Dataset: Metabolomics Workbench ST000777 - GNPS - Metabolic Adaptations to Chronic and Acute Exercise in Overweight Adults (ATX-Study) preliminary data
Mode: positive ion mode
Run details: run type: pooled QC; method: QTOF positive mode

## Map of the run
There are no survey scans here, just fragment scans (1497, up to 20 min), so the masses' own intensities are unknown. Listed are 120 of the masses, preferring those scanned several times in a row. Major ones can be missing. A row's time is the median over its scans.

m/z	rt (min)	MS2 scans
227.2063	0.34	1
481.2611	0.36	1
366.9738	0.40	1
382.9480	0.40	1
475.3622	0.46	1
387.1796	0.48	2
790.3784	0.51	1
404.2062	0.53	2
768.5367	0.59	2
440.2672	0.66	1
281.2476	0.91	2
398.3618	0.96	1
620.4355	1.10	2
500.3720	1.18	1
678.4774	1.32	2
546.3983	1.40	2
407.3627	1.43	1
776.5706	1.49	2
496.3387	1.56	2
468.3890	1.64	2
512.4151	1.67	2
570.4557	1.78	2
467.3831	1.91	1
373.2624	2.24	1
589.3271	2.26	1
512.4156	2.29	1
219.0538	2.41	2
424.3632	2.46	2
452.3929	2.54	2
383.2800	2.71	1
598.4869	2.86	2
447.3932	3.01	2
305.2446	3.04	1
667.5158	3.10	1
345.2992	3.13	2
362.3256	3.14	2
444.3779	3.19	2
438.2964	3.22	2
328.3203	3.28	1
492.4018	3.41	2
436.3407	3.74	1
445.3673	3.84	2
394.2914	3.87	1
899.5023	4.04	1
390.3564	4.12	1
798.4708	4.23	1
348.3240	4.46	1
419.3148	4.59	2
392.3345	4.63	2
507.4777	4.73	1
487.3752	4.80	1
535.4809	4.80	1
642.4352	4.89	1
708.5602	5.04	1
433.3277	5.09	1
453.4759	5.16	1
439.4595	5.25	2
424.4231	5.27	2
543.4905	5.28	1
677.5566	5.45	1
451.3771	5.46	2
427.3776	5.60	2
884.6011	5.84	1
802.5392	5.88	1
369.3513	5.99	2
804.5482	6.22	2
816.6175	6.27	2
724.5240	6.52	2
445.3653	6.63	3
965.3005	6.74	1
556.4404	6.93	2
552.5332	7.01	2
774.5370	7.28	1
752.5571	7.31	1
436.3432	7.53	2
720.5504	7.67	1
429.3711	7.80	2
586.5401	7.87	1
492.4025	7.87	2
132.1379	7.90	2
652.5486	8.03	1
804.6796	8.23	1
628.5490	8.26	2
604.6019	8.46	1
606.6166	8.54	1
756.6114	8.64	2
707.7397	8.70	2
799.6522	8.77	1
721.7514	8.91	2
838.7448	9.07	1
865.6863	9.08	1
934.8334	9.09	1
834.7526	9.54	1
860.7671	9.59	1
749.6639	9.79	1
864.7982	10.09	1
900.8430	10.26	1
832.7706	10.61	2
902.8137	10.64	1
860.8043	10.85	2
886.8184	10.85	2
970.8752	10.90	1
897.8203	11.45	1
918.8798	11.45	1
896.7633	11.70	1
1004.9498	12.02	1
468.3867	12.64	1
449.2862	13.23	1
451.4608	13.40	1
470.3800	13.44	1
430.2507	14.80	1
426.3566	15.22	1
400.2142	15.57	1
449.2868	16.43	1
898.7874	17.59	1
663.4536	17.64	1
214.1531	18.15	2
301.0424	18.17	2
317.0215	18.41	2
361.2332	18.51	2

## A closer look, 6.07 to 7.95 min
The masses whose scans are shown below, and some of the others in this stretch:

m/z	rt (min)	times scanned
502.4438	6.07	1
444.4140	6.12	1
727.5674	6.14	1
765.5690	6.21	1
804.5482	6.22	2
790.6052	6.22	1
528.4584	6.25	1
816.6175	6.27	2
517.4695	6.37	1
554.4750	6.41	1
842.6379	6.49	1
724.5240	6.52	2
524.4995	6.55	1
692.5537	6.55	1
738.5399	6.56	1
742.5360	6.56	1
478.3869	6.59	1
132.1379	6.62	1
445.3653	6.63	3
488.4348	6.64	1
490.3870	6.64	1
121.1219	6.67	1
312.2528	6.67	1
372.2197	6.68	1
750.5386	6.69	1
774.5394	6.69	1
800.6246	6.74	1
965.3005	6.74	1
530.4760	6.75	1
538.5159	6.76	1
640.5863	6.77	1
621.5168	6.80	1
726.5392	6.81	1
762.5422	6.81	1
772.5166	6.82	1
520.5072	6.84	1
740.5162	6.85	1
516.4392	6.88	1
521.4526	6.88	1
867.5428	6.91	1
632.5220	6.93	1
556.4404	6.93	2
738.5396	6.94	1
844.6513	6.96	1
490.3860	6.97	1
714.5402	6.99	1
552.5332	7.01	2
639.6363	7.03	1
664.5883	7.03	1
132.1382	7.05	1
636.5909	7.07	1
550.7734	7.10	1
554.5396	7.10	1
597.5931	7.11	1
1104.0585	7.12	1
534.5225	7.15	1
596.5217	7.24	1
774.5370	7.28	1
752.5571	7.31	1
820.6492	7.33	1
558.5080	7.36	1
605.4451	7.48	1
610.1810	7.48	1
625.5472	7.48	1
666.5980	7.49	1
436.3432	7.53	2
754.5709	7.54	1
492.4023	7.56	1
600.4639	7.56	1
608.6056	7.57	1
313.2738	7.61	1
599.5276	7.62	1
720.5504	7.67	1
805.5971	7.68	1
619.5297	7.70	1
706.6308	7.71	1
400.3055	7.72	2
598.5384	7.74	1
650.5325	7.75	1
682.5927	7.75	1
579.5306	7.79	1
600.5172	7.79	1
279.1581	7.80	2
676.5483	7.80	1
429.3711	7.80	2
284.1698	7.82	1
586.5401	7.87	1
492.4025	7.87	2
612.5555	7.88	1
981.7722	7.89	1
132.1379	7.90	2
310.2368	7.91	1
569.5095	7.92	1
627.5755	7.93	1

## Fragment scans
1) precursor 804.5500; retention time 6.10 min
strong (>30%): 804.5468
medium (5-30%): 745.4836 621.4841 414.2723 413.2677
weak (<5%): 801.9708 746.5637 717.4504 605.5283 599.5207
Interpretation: The ion is C44H80NNaO8P+. Estimated probability 0.92. Class: Glycerophospholipids. A better scan would help confirm this.
Peaks:
- 804.5468 C44H80NNaO8P+ (precursor)
- 717.4504 C39H67NaO8P+ loss of C5H13N
- 414.2723 C20H42NNaO4P+

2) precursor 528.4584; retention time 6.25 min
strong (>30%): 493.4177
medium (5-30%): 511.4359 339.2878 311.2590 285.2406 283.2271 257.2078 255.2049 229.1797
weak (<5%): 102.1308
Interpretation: The ion is C31H62NO5+.

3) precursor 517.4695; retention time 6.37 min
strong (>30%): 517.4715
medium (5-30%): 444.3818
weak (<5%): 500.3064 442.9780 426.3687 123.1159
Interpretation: Small ions: 123.1159 C9H15+. Formula candidates: C33H61N2O2+, score 0.49.

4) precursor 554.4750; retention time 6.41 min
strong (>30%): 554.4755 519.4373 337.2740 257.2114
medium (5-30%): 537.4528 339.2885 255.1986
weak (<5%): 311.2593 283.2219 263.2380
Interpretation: diacylglycerol; DG 12:0_18:2; C33H60O5; [M+NH4]+.
Peaks:
- 554.4755 C33H64NO5+ (precursor)
- 537.4528 C33H61O5+ loss of NH3
- 339.2885 C21H39O3+
- 337.2740 C21H37O3+
- 257.2114 C15H29O3+

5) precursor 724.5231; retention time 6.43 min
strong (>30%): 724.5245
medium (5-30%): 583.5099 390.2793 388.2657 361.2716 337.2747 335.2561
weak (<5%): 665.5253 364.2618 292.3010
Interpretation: Probably PE O-36:5, C41H74NO7P, as [M+H]+. Estimated probability 0.75.
Peaks:
- 724.5245 C41H75NO7P+ (precursor)
- 665.5253 C40H74O5P+ loss of CHNO2
- 583.5099 C39H67O3+
- 390.2793 C27H36NO+
- 388.2657 C27H34NO+
- 361.2716 C23H37O3+
- 337.2747 C21H37O3+
- 335.2561 C21H35O3+
- 292.3010 C20H38N+

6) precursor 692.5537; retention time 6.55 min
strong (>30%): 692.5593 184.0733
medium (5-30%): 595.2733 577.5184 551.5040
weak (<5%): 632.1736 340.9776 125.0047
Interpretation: Level 3: PC O-30:0 | C38H78NO7P | [M+H]+.
Peaks:
- 692.5593 C38H79NO7P+ (precursor)
- 577.5184 C37H69O4+
- 551.5040 C35H67O4+
- 184.0733 C5H15NO4P+

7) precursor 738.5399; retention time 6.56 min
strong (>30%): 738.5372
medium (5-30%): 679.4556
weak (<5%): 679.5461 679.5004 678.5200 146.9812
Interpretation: Best ion formula, uncertain: C40H78NNaO7P+. This ion alone may not settle the call.

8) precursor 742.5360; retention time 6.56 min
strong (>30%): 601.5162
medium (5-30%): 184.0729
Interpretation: The ion is C41H77NO8P+. Estimated probability 0.98. Class: Glycerophospholipids.
Peaks:
- 601.5162 C39H69O4+
- 184.0729 C5H15NO4P+

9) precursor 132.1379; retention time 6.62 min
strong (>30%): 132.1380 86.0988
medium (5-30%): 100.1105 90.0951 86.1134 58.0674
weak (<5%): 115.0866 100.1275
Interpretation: The ion is C7H18NO+. A better scan would help confirm this.

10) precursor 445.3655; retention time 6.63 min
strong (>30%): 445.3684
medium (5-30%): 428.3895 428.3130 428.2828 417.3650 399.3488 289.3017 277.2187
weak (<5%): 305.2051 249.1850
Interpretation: Best ion formula, uncertain: C29H49O3+. A better scan would help confirm this.

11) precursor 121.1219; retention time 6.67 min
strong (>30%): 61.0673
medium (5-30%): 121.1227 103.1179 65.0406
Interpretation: Best ion formula, uncertain: C6H17O2+. Much of the strong signal is not assigned to this ion.

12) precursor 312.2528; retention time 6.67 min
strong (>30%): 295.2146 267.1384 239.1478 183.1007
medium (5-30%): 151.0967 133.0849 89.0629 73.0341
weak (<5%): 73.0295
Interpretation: [M+NH4]+ of C18H30O3; a weak lead is NP-40, CC(C)(C)CC(C)(C)c1ccc(OCCOCCO)cc1 or something close to it.

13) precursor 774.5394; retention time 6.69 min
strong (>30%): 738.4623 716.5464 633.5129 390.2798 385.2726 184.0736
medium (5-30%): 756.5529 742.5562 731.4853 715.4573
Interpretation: The ion is C45H77NO7P+. Estimated probability 1.00. Class: Glycerophospholipids.
Peaks:
- 731.4853 C42H70NO7P+•
- 390.2798 C27H36NO+
- 184.0736 C5H15NO4P+

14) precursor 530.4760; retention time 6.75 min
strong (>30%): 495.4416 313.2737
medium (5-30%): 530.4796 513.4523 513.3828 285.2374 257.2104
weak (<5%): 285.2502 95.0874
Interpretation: The fragments point to diacylglycerol: DG 12:0_16:0, C31H60O5, [M+NH4]+.
Peaks:
- 530.4796 C31H64NO5+ (precursor)
- 513.4523 C31H61O5+ loss of NH3
- 495.4416 C31H59O4+ loss of H2O + NH3
- 313.2737 C19H37O3+
- 257.2104 C15H29O3+

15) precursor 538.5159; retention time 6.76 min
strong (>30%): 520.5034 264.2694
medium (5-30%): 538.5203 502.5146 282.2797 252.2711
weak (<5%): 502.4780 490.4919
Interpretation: Lipid: Cer 18:1;O2/16:0 (C34H67NO3, [M+H]+). Double-bond positions are not determined.
Peaks:
- 538.5203 C34H68NO3+ (precursor)
- 282.2797 C18H36NO+
- 264.2694 C18H34N+

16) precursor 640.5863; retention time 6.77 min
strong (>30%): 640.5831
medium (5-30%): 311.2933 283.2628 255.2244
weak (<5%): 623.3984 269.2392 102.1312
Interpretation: Best ion formula, uncertain: C39H78NO5+.
Peaks:
- 640.5831 C39H78NO5+ (precursor)
- 311.2933 C20H39O2+
- 283.2628 C18H35O2+

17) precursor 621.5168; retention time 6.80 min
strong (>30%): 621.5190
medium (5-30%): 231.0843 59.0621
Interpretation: Best ion formula, uncertain: C37H69N2O5+. This ion alone may not settle the call.

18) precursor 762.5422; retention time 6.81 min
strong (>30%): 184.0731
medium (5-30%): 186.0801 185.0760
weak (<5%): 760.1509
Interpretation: Best ion formula, uncertain: C44H77NO7P+. Estimated probability 0.78. Class: Glycerophospholipids.
Peaks:
- 184.0731 C5H15NO4P+

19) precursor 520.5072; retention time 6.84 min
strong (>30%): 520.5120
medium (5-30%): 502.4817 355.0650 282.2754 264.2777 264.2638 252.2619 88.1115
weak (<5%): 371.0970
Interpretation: Best ion formula, uncertain: C34H66NO2+.

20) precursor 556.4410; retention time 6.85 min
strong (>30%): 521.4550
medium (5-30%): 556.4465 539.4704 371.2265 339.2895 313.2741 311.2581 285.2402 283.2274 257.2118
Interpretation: Best ion formula, uncertain: C28H62NO9+. A better scan would help confirm this. Much of the strong signal is not assigned to this ion.

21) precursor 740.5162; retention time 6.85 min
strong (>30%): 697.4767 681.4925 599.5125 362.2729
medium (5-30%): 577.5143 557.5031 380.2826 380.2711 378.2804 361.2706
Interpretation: A weak lead: PE 34:1, C39H76NO8P, [M+Na]+. This ion alone may not settle the call. Estimated probability 0.69.
Peaks:
- 697.4767 C37H71NaO8P+ loss of C2H5N
- 577.5143 C35H70NaO4+
- 557.5031 C34H70O3P+
- 378.2804 C26H36NO+
- 361.2706 C21H38NaO3+

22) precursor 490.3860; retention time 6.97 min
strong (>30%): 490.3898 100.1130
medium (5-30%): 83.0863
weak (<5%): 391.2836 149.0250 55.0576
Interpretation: Ion C30H52NO4+, likely [M+H]+ of C30H51NO4; structure open. Estimated probability 0.87.
Peaks:
- 490.3898 C30H52NO4+ (precursor)
- 391.2836 C24H39O4+ loss of C6H13N
- 100.1130 C6H14N+
- 83.0863 C6H11+

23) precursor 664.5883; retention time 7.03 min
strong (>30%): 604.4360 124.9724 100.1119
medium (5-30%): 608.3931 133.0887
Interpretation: Best ion formula, uncertain: C41H78NO5+. A better scan would help confirm this.

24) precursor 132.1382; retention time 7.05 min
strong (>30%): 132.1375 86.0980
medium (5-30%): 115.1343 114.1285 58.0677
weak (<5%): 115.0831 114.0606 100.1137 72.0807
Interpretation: The ion is C7H18NO+. A better scan would help confirm this.

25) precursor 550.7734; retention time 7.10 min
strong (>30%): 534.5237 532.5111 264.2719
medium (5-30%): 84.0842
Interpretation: Likely inorganic or metal-containing ion. Estimated probability 0.65.

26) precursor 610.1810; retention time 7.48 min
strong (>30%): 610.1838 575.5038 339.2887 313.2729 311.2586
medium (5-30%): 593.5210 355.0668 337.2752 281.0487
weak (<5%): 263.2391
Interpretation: Likely siloxane background ion. A better scan would help confirm this. Estimated probability 0.86.

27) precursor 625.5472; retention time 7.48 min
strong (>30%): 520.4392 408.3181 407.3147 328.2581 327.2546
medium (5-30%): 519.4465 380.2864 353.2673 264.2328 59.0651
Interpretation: Best ion formula, uncertain: C37H73N2O5+. This ion alone may not settle the call.

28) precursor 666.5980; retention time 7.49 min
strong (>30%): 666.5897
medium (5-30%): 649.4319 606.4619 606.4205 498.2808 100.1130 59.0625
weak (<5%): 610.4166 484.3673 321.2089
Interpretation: Small ions: 100.1130 C6H14N+.

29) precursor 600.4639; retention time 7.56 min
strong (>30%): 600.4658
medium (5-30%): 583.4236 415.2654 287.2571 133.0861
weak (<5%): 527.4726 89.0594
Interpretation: Small ions: 133.0861 C6H13O3+, 89.0594 C4H9O2+. Commonly read as 133.0861 (polyethylene glycol unit), though other structures fit.

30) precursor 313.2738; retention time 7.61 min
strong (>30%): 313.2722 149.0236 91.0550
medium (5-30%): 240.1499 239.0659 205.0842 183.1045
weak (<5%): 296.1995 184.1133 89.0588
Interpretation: Best ion formula, uncertain: C19H37O3+. A better scan would help confirm this.

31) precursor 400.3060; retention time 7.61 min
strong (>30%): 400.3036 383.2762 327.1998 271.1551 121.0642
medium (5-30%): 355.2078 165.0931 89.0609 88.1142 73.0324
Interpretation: Best ion formula, uncertain: C22H42NO5+. A better scan would help confirm this.

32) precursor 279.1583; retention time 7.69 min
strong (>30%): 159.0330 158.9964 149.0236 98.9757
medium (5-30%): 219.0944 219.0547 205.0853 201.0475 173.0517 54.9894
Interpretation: Likely calcium adduct ion: CaC10H27N2O4+. Estimated probability 0.73.

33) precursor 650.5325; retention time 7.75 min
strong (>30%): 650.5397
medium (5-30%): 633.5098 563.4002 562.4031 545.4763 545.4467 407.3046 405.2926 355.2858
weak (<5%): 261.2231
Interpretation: Best ion formula, uncertain: C39H72NO6+. Estimated probability 0.86. Class: Glycerolipids.
Peaks:
- 650.5397 C39H72NO6+ (precursor)
- 633.5098 C39H69O6+ loss of NH3
- 545.4763 C32H65O6+
- 545.4467 C34H59NO4+•
- 407.3046 C24H41NO4+•
- 355.2858 C21H39O4+

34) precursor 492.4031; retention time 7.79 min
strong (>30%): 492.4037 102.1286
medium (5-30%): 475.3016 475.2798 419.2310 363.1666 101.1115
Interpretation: Small ions: 102.1286 C6H16N+. Formula candidates: C30H54NO4+, score 0.12.

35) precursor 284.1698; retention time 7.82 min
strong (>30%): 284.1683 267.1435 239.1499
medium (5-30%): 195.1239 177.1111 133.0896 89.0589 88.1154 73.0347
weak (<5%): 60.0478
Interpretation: Neutral losses: NH3 to 267.1435, CH3NO to 239.1499. Formula candidates: C11H26NO7+, score 0.72. Under C11H26NO7+: fragment formulas: 267.1435 C11H23O7+, 239.1499 C10H23O6+, 177.1111 C8H17O4+, 89.0589 C4H9O2+.

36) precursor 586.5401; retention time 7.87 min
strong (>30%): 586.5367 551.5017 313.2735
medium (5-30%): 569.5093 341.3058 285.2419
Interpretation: [M+NH4]+ of DG 16:0_16:0, C35H68O5 (rule-based lipid annotation).
Peaks:
- 586.5367 C35H72NO5+ (precursor)
- 551.5017 C35H67O4+ loss of H2O + NH3
- 341.3058 C21H41O3+
- 313.2735 C19H37O3+
- 285.2419 C17H33O3+

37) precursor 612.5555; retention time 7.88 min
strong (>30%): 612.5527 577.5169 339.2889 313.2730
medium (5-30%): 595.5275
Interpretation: [M+NH4]+ of DG 16:0_18:1, C37H70O5 (rule-based lipid annotation).
Peaks:
- 612.5527 C37H74NO5+ (precursor)
- 595.5275 C37H71O5+ loss of NH3
- 577.5169 C37H69O4+ loss of H2O + NH3
- 339.2889 C21H39O3+
- 313.2730 C19H37O3+

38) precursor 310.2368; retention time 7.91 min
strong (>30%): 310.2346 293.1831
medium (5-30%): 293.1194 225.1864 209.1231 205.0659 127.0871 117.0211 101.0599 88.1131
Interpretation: Small ions: 101.0599 C5H9O2+.

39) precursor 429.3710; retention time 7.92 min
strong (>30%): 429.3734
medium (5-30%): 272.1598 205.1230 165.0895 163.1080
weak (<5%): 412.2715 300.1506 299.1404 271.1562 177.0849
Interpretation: Best ion formula, uncertain: C29H49O2+. A better scan would help confirm this.

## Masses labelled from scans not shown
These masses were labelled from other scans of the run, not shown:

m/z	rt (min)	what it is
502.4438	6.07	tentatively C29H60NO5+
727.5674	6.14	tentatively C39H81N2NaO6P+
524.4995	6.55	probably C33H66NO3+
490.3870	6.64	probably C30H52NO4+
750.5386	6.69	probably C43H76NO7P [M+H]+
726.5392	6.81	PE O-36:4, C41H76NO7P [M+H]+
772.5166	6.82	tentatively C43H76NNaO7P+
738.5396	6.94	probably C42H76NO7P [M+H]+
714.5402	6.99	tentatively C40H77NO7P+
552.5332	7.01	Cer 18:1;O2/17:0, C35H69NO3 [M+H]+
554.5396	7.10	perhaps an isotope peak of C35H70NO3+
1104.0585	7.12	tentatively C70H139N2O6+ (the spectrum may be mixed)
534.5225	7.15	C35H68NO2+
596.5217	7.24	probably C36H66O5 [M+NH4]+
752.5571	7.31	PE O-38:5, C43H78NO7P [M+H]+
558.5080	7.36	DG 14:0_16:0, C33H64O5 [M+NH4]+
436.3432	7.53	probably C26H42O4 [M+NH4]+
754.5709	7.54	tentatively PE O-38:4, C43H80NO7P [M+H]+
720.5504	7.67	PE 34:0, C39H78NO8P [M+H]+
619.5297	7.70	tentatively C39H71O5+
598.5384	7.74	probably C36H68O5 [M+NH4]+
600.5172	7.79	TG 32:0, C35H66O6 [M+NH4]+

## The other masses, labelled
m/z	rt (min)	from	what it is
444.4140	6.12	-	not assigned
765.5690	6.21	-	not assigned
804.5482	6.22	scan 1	probably C44H80NNaO8P+
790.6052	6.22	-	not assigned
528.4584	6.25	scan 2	probably C31H62NO5+
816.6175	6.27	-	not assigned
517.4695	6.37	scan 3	not assigned
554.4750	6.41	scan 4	DG 12:0_18:2, C33H60O5 [M+NH4]+
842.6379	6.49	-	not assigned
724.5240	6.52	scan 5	likely PE O-36:5, C41H74NO7P [M+H]+
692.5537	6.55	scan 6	PC O-30:0, C38H78NO7P [M+H]+
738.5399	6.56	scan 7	tentatively C40H78NNaO7P+
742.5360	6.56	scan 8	C41H77NO8P+
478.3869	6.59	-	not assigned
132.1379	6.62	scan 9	probably C7H18NO+
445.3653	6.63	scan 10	tentatively C29H49O3+
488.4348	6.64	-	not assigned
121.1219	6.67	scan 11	tentatively C6H17O2+ (the spectrum may be mixed)
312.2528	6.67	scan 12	tentatively NP-40 or an isomer, C18H30O3 [M+NH4]+, usually a lab contaminant
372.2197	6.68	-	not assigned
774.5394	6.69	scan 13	C45H77NO7P+
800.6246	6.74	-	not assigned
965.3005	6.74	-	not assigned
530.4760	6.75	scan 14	DG 12:0_16:0, C31H60O5 [M+NH4]+
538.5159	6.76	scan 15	Cer 18:1;O2/16:0, C34H67NO3 [M+H]+
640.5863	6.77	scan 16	tentatively C39H78NO5+
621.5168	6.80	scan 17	tentatively C37H69N2O5+
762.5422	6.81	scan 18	tentatively C44H77NO7P+
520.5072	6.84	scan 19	tentatively C34H66NO2+
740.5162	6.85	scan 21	tentatively PE 34:1, C39H76NO8P [M+Na]+
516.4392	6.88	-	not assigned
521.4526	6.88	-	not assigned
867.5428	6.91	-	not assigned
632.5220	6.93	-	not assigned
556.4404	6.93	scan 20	tentatively C28H62NO9+ (the spectrum may be mixed)
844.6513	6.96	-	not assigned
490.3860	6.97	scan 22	probably C30H51NO4 [M+H]+
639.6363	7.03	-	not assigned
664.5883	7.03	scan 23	tentatively C41H78NO5+
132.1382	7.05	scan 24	probably C7H18NO+
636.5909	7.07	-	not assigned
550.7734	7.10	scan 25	probably an inorganic or metal-containing ion
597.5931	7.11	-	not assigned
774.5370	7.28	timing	probably [M+Na]+ of the molecule that gives 752.5571 (PE O-38:5)
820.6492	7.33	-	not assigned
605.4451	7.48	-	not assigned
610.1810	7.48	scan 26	probably a siloxane background ion
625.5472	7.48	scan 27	tentatively C37H73N2O5+
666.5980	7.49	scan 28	not assigned
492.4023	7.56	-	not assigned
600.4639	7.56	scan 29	not assigned
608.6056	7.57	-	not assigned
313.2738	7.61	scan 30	tentatively C19H37O3+
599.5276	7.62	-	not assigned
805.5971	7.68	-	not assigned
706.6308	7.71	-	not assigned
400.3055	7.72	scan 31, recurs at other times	tentatively C22H42NO5+ (perhaps background, or a peak's tail)
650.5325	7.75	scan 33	tentatively C39H72NO6+
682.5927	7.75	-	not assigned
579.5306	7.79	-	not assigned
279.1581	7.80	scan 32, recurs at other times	probably a calcium adduct ion (perhaps background, or a peak's tail)
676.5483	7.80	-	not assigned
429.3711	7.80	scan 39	tentatively C29H49O2+
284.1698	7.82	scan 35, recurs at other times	not assigned (perhaps background, or a peak's tail)
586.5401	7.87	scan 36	DG 16:0_16:0, C35H68O5 [M+NH4]+
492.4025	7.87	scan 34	not assigned
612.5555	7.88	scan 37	DG 16:0_18:1, C37H70O5 [M+NH4]+
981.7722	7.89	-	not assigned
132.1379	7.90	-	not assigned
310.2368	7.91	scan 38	not assigned
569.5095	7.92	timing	probably [M+H]+ of the molecule that gives 586.5401 (DG 16:0_16:0)
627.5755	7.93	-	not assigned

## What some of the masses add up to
- At 7.31 min, 2 masses probably come from one molecule, PE O-38:5 (C43H78NO7P): 752.5571 [M+H]+ and 774.5370 [M+Na]+.
- At 7.87 min, 2 masses probably come from one molecule, DG 16:0_16:0 (C35H68O5): 586.5401 [M+NH4]+ and 569.5095 [M+H]+.